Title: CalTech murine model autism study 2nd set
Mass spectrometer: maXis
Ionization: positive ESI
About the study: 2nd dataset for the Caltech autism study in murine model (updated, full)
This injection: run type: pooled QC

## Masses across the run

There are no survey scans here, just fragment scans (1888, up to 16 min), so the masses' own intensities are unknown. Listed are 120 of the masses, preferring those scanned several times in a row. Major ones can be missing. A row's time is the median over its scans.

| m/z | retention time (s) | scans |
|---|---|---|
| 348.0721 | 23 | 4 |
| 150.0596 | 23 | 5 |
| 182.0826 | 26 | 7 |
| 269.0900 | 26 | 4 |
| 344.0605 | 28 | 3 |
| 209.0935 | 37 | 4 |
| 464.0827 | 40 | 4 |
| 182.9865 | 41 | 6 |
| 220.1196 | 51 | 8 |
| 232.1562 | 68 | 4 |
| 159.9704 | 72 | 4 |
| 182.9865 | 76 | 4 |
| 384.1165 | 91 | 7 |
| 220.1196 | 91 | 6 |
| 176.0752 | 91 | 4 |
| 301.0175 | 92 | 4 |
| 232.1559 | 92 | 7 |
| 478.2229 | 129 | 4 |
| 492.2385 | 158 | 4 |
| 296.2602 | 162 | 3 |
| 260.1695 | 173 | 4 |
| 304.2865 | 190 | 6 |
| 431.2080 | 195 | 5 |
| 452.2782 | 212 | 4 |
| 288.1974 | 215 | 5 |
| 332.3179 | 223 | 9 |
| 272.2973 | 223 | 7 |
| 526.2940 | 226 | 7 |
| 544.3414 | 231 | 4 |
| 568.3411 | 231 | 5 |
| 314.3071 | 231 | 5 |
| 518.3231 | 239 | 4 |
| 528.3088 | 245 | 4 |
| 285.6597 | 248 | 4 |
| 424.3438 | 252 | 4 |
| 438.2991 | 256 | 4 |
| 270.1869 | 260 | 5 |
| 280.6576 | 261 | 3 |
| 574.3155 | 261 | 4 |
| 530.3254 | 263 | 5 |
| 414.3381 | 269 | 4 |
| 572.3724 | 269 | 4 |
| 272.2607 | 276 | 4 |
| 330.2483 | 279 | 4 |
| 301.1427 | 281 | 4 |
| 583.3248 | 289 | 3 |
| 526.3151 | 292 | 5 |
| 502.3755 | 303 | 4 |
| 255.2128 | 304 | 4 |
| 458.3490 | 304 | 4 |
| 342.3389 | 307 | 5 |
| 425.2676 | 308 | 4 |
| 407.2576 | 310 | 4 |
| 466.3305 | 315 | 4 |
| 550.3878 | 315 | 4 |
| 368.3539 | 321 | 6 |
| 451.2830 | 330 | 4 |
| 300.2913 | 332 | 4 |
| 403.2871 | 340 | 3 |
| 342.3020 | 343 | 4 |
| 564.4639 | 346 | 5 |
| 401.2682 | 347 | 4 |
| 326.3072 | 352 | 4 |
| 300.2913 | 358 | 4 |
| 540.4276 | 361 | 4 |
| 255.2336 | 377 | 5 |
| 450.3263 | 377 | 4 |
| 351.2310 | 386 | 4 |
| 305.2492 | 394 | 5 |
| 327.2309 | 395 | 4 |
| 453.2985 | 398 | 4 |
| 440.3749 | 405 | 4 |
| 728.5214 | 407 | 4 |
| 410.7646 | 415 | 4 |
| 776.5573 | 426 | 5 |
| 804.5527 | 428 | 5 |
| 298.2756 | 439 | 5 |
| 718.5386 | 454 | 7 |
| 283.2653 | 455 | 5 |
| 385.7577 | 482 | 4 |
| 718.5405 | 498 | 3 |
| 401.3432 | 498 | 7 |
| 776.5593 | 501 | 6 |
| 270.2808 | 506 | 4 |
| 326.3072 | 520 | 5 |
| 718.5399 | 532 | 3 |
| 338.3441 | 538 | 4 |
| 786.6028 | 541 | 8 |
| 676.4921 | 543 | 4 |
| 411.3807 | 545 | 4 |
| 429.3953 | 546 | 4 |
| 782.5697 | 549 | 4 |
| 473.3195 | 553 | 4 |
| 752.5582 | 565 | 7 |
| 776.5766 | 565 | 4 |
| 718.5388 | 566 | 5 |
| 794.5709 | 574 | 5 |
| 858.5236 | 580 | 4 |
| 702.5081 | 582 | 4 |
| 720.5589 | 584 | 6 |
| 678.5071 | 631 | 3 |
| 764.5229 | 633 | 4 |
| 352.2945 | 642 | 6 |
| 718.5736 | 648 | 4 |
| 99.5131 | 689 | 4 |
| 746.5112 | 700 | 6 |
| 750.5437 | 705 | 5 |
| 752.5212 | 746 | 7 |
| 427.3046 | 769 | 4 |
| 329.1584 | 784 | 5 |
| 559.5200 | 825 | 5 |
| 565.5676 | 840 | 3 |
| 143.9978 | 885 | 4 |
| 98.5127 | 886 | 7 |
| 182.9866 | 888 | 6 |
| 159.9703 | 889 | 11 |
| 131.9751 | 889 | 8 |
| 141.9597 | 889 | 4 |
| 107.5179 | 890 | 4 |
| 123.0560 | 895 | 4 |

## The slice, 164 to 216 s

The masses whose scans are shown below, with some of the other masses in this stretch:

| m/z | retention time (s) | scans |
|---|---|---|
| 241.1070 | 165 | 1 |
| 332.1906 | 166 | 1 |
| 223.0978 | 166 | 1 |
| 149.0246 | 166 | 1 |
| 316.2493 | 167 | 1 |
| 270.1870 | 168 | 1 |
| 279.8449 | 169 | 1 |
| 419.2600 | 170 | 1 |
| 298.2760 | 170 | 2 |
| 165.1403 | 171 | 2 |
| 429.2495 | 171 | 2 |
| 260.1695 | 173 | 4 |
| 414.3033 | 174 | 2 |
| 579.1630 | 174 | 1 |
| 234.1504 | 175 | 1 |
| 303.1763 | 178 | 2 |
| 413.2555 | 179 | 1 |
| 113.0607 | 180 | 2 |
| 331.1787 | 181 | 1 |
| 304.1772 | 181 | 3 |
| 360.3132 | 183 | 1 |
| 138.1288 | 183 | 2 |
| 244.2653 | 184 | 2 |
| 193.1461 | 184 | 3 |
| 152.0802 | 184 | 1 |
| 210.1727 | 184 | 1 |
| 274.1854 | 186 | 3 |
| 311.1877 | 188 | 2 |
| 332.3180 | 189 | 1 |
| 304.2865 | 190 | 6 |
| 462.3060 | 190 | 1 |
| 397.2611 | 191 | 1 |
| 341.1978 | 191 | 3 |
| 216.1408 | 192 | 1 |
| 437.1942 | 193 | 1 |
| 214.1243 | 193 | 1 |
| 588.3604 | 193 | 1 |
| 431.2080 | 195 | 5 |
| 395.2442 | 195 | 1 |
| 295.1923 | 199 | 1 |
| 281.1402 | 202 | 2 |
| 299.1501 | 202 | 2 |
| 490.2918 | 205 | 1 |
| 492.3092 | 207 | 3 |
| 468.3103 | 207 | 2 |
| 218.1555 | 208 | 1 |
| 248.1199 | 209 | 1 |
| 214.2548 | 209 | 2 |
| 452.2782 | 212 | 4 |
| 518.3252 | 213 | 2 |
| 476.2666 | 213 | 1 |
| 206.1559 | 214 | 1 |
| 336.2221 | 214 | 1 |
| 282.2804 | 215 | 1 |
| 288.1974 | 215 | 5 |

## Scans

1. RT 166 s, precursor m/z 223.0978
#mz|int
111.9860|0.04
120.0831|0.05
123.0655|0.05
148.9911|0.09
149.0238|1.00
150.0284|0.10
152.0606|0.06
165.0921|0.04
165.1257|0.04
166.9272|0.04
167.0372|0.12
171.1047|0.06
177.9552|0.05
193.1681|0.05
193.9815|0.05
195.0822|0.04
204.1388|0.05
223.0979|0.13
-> Ion C12H15O4+, likely [M+H]+ of C12H14O4; structure open. Class: Benzene and substituted derivatives.
Peak assignments:
m/z 123.0655 C4H11O4+ (loss of C8H4)
m/z 149.0238 C8H5O3+ (loss of C4H10O)
m/z 223.0979 precursor
Possible structures for C12H14O4 [M+H]+ (probability):
Diethyl phthalate, CCOC(=O)c1ccccc1C(=O)OCC (0.13)
none of these (0.87)

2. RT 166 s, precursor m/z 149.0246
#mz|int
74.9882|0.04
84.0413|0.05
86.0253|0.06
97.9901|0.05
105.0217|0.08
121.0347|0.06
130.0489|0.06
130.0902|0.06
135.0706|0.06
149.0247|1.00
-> Tentative composition C8H5O3+. May be an in-source fragment.

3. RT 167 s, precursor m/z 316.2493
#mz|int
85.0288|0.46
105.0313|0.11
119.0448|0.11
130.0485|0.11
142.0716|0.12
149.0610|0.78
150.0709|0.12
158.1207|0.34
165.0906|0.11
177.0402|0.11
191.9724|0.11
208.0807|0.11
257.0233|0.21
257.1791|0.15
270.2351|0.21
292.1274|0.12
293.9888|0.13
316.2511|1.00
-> Lipid: CAR 10:0 (C17H33NO4, [M+H]+).
Peak assignments:
m/z 85.0288 C4H5O2+
m/z 149.0610 C9H9O2+
m/z 165.0906 C10H13O2+
m/z 257.1791 C14H25O4+ (loss of C3H9N)
m/z 316.2511 precursor

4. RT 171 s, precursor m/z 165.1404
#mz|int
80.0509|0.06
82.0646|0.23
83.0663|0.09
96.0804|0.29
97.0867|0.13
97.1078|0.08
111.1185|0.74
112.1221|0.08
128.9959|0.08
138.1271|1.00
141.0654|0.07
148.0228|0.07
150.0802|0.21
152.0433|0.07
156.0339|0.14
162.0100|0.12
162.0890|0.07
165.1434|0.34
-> Ion C10H17N2+, likely [M+H]+ of C10H16N2; structure open. A better scan would help confirm this.
Peak assignments:
m/z 80.0509 C5H6N+ (loss of C5H11N)
m/z 82.0646 C5H8N+ (loss of C5H9N)
m/z 96.0804 C6H10N+ (loss of C4H7N)
m/z 111.1185 C8H15+ (loss of C2H2N2)
m/z 138.1271 C9H16N+ (loss of HCN)
Possible structures for C10H16N2 [M+H]+ (probability):
2,5-diisocyano-2,5-dimethylhexane, [C-]#[N+]C(C)(C)CCC(C)(C)[N+]#[C-] (0.08)
1,8-diisocyanooctane, [C-]#[N+]CCCCCCCC[N+]#[C-] (0.04)
none of these (0.88)

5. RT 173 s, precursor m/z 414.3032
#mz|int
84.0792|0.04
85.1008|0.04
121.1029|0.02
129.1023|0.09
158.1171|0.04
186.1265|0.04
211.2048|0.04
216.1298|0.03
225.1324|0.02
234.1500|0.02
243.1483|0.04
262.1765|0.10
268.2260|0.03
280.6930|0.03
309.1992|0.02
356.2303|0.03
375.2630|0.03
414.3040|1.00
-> Fragments with one fitting formula: 121.1029 C9H13+, 85.1008 C6H13+. Formula: undetermined. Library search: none.

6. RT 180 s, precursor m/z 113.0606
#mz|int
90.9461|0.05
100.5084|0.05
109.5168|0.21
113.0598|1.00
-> Tentative composition C6H9O2+. May be an in-source fragment.

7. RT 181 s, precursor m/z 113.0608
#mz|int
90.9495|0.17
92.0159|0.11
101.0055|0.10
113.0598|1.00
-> Tentative composition C6H9O2+. May be an in-source fragment.

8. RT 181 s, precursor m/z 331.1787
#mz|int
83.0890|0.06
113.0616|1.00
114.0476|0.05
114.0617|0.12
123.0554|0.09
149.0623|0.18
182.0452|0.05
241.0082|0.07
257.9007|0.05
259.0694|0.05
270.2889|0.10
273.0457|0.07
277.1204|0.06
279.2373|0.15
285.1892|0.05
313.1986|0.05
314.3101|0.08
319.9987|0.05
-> Ranked ion formulas (unconfirmed): C15H28N2O4P+, score 0.09. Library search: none.

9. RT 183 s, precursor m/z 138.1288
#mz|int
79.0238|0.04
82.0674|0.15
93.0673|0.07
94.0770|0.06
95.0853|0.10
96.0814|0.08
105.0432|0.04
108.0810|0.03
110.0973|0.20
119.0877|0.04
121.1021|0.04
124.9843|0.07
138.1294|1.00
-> Ion C9H16N+, likely [M+H]+ of C9H15N; structure open.
Peak assignments:
m/z 82.0674 C5H8N+ (loss of C4H8)
m/z 95.0853 C7H11+ (loss of C2H5N)
m/z 96.0814 C6H10N+ (loss of C3H6)
m/z 108.0810 C7H10N+ (loss of C2H6)
m/z 110.0973 C7H12N+ (loss of C2H4)
m/z 121.1021 C9H13+ (loss of NH3)
m/z 138.1294 precursor
Possible structures for C9H15N [M+H]+ (probability):
Triallylamine, C=CCN(CC=C)CC=C (0.36)
none of these (0.64)

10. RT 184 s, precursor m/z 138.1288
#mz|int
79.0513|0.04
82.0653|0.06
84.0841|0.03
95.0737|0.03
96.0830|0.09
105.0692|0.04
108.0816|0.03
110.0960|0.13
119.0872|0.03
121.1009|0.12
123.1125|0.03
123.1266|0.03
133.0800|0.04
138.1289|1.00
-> The ion is C9H16N+.
Peak assignments:
m/z 82.0653 C5H8N+ (loss of C4H8)
m/z 96.0830 C6H10N+ (loss of C3H6)
m/z 108.0816 C7H10N+ (loss of C2H6)
m/z 110.0960 C7H12N+ (loss of C2H4)
m/z 121.1009 C9H13+ (loss of NH3)
m/z 138.1289 precursor
Possible structures for C9H15N [M+H]+ (probability):
7-methylocta-5,7-dien-4-imine, C=C(C)C=CC(=N)CCC (0.05)
nona-5,7-dien-4-imine, CC=CC=CC(=N)CCC (0.05)
nona-3,5,7-trien-4-amine, CC=CC=CC(N)=CCC (0.04)
none of these (0.86)

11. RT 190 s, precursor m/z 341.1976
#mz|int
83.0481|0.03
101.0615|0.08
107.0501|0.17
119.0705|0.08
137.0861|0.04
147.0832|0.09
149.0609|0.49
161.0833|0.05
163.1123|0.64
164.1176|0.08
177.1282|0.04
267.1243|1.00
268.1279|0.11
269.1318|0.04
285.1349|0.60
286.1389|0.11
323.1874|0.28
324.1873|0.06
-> Ion C18H29O6+, likely [M+H]+ of C18H28O6; structure open.
Peak assignments:
m/z 101.0615 C5H9O2+
m/z 107.0501 C7H7O+
m/z 119.0705 C5H11O3+
m/z 149.0609 C9H9O2+ (loss of C9H20O4)
m/z 161.0833 C7H13O4+ (loss of C11H16O2)
m/z 163.1123 C11H15O+ (loss of C7H14O5)
m/z 177.1282 C12H17O+ (loss of C6H12O5)
m/z 267.1243 C14H19O5+ (loss of C4H10O)
m/z 285.1349 C14H21O6+ (loss of C4H8)
m/z 323.1874 C18H27O5+ (loss of H2O)
Possible structures for C18H28O6 [M+H]+ (probability):
CC(C)(C)c1cc(CCC(=O)OCC(CO)(CO)CO)ccc1O (in silico) (0.21)
none of these (0.79)

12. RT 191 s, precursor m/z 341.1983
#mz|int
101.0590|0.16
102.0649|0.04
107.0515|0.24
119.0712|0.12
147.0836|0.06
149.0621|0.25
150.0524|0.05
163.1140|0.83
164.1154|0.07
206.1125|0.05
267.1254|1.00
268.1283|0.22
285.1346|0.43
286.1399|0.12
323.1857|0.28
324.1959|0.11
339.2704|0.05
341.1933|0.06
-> Ion C18H29O6+, likely [M+H]+ of C18H28O6; structure open.
Peak assignments:
m/z 101.0590 C5H9O2+
m/z 107.0515 C7H7O+
m/z 119.0712 C5H11O3+
m/z 149.0621 C9H9O2+ (loss of C9H20O4)
m/z 163.1140 C11H15O+ (loss of C7H14O5)
m/z 267.1254 C14H19O5+ (loss of C4H10O)
m/z 285.1346 C14H21O6+ (loss of C4H8)
m/z 323.1857 C18H27O5+ (loss of H2O)
Possible structures for C18H28O6 [M+H]+ (probability):
CC(C)(C)c1cc(CCC(=O)OCC(CO)(CO)CO)ccc1O (in silico) (0.21)
none of these (0.79)

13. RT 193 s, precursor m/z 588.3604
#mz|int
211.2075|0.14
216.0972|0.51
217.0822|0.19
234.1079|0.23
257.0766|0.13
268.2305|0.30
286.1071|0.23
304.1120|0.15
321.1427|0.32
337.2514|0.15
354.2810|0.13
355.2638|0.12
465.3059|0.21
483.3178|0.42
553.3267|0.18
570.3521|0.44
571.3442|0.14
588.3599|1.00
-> Ion C27H50N5O9+, likely [M+H]+ of C27H49N5O9; structure open. Class: Polypeptides.
Peak assignments:
m/z 211.2075 C14H27O+
m/z 217.0822 C8H13N2O5+
m/z 234.1079 C8H16N3O5+
m/z 268.2305 C16H30NO2+
m/z 483.3178 C24H43N4O6+ (loss of C3H7NO3)
m/z 553.3267 C27H45N4O8+ (loss of H2O + NH3)
m/z 570.3521 C27H48N5O8+ (loss of H2O)
m/z 588.3599 precursor

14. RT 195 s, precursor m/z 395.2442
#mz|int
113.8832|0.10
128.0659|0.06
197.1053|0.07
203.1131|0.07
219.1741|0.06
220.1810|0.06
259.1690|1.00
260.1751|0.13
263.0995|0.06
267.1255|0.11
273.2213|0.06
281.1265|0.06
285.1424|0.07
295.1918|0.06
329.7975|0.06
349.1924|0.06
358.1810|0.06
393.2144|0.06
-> Ranked ion formulas (unconfirmed): C23H31N4O2+, score 0.08. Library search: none.

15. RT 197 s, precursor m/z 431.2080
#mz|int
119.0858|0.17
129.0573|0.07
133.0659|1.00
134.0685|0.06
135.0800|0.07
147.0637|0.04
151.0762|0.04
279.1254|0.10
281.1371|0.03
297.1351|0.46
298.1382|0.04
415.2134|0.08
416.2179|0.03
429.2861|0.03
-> Ion C24H31O7+, likely [M+H]+ of C24H30O7; structure open.
Peak assignments:
m/z 119.0858 C9H11+
m/z 133.0659 C9H9O+
m/z 135.0800 C9H11O+
m/z 279.1254 C15H19O5+ (loss of C9H12O2)
m/z 297.1351 C15H21O6+ (loss of C9H10O)

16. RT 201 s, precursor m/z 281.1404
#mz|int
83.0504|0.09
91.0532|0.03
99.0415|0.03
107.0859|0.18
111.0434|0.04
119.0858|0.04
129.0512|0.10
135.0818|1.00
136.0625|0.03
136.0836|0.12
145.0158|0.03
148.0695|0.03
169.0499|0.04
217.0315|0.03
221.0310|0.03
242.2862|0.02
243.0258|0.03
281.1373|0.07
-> The ion is C15H21O5+.
Peak assignments:
m/z 83.0504 C5H7O+ (loss of C10H14O4)
m/z 107.0859 C8H11+ (loss of C7H10O5)
m/z 111.0434 C6H7O2+ (loss of C9H14O3)
m/z 135.0818 C9H11O+ (loss of C6H10O4)
m/z 281.1373 precursor
Possible structures for C15H22O6 [M+H-H2O]+ (probability):
Cc1ccc(C2OC(CO)C(O)C(C(O)CO)O2)cc1C (0.10)
Cc1ccc(C2OCC(O)C(C(O)C(O)CO)O2)cc1C (0.05)
none of these (0.85)

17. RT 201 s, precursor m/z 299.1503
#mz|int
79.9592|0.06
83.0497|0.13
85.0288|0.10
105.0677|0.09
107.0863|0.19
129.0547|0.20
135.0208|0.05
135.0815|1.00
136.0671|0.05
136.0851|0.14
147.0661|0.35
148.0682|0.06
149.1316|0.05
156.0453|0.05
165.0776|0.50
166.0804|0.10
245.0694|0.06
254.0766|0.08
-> The ion is C15H23O6+. Another ion of the same compound would help confirm this.
Peak assignments:
m/z 83.0497 C5H7O+
m/z 85.0288 C4H5O2+
m/z 107.0863 C8H11+ (loss of C7H12O6)
m/z 129.0547 C6H9O3+ (loss of C9H14O3)
m/z 135.0815 C9H11O+ (loss of C6H12O5)
m/z 147.0661 C6H11O4+ (loss of C9H12O2)
m/z 149.1316 C11H17+ (loss of C4H6O6)
m/z 165.0776 C6H13O5+ (loss of C9H10O)

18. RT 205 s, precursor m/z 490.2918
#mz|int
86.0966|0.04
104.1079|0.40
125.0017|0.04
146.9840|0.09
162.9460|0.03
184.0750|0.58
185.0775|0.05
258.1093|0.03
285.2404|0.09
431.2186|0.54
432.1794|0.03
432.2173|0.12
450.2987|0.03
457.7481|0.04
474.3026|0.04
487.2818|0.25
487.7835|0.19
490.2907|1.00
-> Level 3: C22H46NO7P | [M+Na]+ | LPC 14:0 or isomer. (lysophosphatidylcholine).
Peak assignments:
m/z 86.0966 C5H12N+
m/z 104.1079 C5H14NO+
m/z 431.2186 C19H37NaO7P+ (loss of C3H9N)
m/z 432.2173 C18H36NNaO7P+ (loss of C4H10)

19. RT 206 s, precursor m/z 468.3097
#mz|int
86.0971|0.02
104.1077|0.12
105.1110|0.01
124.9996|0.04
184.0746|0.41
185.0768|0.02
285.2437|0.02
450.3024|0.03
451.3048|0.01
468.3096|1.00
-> Appears at about the same time as scan 18, and together they fit one molecule, C22H46NO7P, as [M+Na]+ there and [M+H]+ here. LPC 14:0, C22H46NO7P, [M+H]+; lysophosphatidylcholine by its class-specific fragments.
Peak assignments:
m/z 86.0971 C5H12N+
m/z 104.1077 C5H14NO+
m/z 124.9996 C2H6O4P+
m/z 285.2437 C17H33O3+ (loss of C5H14NO4P)
m/z 450.3024 C22H45NO6P+ (loss of H2O)
m/z 468.3096 precursor

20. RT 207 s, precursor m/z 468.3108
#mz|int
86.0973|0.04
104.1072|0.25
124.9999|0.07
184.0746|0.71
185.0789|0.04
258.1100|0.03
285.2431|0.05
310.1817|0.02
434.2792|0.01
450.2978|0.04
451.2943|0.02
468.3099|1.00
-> Appears at about the same time as scan 18, and together they fit one molecule, C22H46NO7P, as [M+Na]+ there and [M+H]+ here. Fragments are those of a lysophosphatidylcholine. Mass fits LPC 14:0, C22H46NO7P, as [M+H]+.
Peak assignments:
m/z 86.0973 C5H12N+
m/z 104.1072 C5H14NO+
m/z 124.9999 C2H6O4P+
m/z 258.1100 C8H21NO6P+
m/z 285.2431 C17H33O3+ (loss of C5H14NO4P)
m/z 450.2978 C22H45NO6P+ (loss of H2O)
m/z 468.3099 precursor

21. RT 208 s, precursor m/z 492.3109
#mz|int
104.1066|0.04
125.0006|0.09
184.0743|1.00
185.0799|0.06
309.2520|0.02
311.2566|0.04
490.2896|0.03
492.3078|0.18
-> lysophosphatidylcholine; LPC 16:2; C24H46NO7P; [M+H]+.
Peak assignments:
m/z 125.0006 C2H6O4P+
m/z 184.0743 C5H15NO4P+
m/z 492.3078 precursor

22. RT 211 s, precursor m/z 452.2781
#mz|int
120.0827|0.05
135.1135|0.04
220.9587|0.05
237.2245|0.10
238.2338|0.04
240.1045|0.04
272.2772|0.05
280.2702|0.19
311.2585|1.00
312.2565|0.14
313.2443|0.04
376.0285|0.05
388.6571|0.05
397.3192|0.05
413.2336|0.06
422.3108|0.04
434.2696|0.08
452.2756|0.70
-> lysophosphatidylethanolamine; LPE 16:1; C21H42NO7P; [M+H]+.
Peak assignments:
m/z 120.0827 C8H10N+
m/z 237.2245 C16H29O+
m/z 311.2585 C19H35O3+ (loss of C2H8NO4P)
m/z 312.2565 C18H34NO3+ (loss of C3H9O4P)
m/z 434.2696 C21H41NO6P+ (loss of H2O)
m/z 452.2756 precursor

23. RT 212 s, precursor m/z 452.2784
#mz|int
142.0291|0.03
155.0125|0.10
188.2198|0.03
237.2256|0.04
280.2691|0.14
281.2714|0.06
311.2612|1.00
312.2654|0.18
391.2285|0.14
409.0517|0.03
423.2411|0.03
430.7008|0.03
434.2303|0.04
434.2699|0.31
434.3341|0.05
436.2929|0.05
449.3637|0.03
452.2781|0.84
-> Fragments are those of a lysophosphatidylethanolamine. Mass fits LPE 16:1, C21H42NO7P, as [M+H]+. The chain is known only by its carbons and double bonds.
Peak assignments:
m/z 311.2612 C19H35O3+ (loss of C2H8NO4P)
m/z 391.2285 C19H36O6P+ (loss of C2H7NO)
m/z 434.2699 C21H41NO6P+ (loss of H2O)
m/z 452.2781 precursor

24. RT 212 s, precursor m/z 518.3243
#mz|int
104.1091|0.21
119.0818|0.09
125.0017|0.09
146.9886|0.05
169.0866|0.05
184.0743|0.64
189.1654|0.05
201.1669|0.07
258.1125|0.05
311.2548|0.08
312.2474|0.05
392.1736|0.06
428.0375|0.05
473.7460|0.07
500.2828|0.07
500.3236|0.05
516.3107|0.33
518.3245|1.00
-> Fragments are those of a lysophosphatidylcholine. Mass fits LPC 18:3, C26H48NO7P, as [M+H]+.
Peak assignments:
m/z 104.1091 C5H14NO+
m/z 125.0017 C2H6O4P+
m/z 169.0866 C9H13O3+
m/z 184.0743 C5H15NO4P+
m/z 189.1654 C14H21+
m/z 201.1669 C15H21+
m/z 518.3245 precursor

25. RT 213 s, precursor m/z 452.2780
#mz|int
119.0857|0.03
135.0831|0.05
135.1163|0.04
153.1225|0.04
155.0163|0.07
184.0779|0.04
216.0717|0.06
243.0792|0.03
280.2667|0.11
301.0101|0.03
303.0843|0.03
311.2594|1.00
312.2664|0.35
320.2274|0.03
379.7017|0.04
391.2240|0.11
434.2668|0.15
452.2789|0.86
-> Lipid: LPE 16:1 (C21H42NO7P, [M+H]+).
Peak assignments:
m/z 280.2667 C18H34NO+ (loss of C3H9O6P)
m/z 311.2594 C19H35O3+ (loss of C2H8NO4P)
m/z 391.2240 C19H36O6P+ (loss of C2H7NO)
m/z 434.2668 C21H41NO6P+ (loss of H2O)
m/z 452.2789 precursor

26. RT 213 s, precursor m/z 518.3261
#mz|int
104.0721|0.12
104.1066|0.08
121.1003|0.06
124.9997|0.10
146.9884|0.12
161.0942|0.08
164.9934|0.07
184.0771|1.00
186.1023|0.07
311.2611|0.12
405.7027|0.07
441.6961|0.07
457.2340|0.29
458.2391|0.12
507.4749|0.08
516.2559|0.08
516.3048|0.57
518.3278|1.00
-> Tentatively the lipid LPC 18:3 (C26H48NO7P, [M+H]+).
Peak assignments:
m/z 104.0721 C4H10NO2+
m/z 104.1066 C5H14NO+
m/z 121.1003 C9H13+
m/z 124.9997 C2H6O4P+
m/z 184.0771 C12H10NO+
m/z 311.2611 C19H35O3+
m/z 518.3278 precursor

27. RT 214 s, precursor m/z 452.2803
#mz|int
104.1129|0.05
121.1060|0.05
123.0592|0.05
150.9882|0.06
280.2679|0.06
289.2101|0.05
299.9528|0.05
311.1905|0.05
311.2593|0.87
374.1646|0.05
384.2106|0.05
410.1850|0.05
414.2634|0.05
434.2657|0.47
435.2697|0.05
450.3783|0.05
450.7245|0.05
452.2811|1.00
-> [M+H]+ of LPE 16:1, C21H42NO7P (rule-based lipid annotation). Double-bond position and branching are not determined.
Peak assignments:
m/z 280.2679 C18H34NO+ (loss of C3H9O6P)
m/z 311.2593 C19H35O3+ (loss of C2H8NO4P)
m/z 414.2634 C18H41NO7P+ (loss of C3H2)
m/z 434.2657 C21H41NO6P+ (loss of H2O)
m/z 452.2811 precursor

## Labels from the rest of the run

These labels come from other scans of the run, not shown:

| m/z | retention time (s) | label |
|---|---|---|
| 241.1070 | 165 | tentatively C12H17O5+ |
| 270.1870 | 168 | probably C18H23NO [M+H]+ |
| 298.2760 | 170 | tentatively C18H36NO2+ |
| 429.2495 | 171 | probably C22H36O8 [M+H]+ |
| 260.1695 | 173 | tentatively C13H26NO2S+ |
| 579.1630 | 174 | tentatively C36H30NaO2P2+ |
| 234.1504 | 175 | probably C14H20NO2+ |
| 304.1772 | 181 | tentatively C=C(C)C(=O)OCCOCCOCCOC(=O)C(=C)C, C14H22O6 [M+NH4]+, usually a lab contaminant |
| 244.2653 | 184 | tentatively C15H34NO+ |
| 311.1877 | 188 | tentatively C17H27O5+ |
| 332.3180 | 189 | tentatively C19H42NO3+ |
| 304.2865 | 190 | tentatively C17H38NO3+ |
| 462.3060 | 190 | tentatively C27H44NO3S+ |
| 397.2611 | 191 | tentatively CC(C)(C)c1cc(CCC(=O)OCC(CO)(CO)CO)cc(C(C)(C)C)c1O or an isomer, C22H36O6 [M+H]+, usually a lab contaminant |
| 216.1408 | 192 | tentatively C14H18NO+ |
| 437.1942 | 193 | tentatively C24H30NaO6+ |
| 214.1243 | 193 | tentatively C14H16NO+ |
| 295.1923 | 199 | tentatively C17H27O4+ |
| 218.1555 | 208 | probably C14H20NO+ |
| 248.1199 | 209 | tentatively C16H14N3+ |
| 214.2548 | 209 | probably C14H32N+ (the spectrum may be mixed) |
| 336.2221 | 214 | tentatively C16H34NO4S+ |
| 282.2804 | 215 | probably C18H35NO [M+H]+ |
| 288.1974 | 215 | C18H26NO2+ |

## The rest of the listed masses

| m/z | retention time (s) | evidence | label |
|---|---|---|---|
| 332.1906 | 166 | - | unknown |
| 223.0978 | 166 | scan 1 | probably C12H14O4 [M+H]+ |
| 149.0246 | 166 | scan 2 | tentatively C8H5O3+ |
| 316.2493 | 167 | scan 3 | CAR 10:0, C17H33NO4 [M+H]+ |
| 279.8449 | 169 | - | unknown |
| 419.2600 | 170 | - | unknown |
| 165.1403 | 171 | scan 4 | probably C10H16N2 [M+H]+ |
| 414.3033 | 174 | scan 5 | unknown |
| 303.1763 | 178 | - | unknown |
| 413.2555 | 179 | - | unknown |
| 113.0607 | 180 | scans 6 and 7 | tentatively C6H9O2+ |
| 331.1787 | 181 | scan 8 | unknown |
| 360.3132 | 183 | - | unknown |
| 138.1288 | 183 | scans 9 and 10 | probably C9H15N [M+H]+ |
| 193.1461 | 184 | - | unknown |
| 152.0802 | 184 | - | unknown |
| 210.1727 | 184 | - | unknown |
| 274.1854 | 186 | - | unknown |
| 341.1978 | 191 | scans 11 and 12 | probably C18H28O6 [M+H]+ |
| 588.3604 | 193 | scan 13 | probably C27H49N5O9 [M+H]+ |
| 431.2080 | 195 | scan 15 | probably C24H30O7 [M+H]+ |
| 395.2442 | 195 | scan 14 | unknown |
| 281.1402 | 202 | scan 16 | C15H21O5+ |
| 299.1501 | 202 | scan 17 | probably C15H23O6+ |
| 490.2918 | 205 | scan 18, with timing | probably [M+Na]+ of the molecule that gives 468.3103 (LPC 14:0) |
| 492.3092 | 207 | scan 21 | LPC 16:2, C24H46NO7P [M+H]+ |
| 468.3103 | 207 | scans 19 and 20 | LPC 14:0, C22H46NO7P [M+H]+ |
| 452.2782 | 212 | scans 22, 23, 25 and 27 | LPE 16:1, C21H42NO7P [M+H]+ |
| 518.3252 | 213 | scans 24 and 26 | LPC 18:3, C26H48NO7P [M+H]+ |
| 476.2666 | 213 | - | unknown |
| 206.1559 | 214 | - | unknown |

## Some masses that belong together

- At 207 s, 2 masses probably come from one molecule, LPC 14:0 (C22H46NO7P): 468.3103 [M+H]+ and 490.2918 [M+Na]+.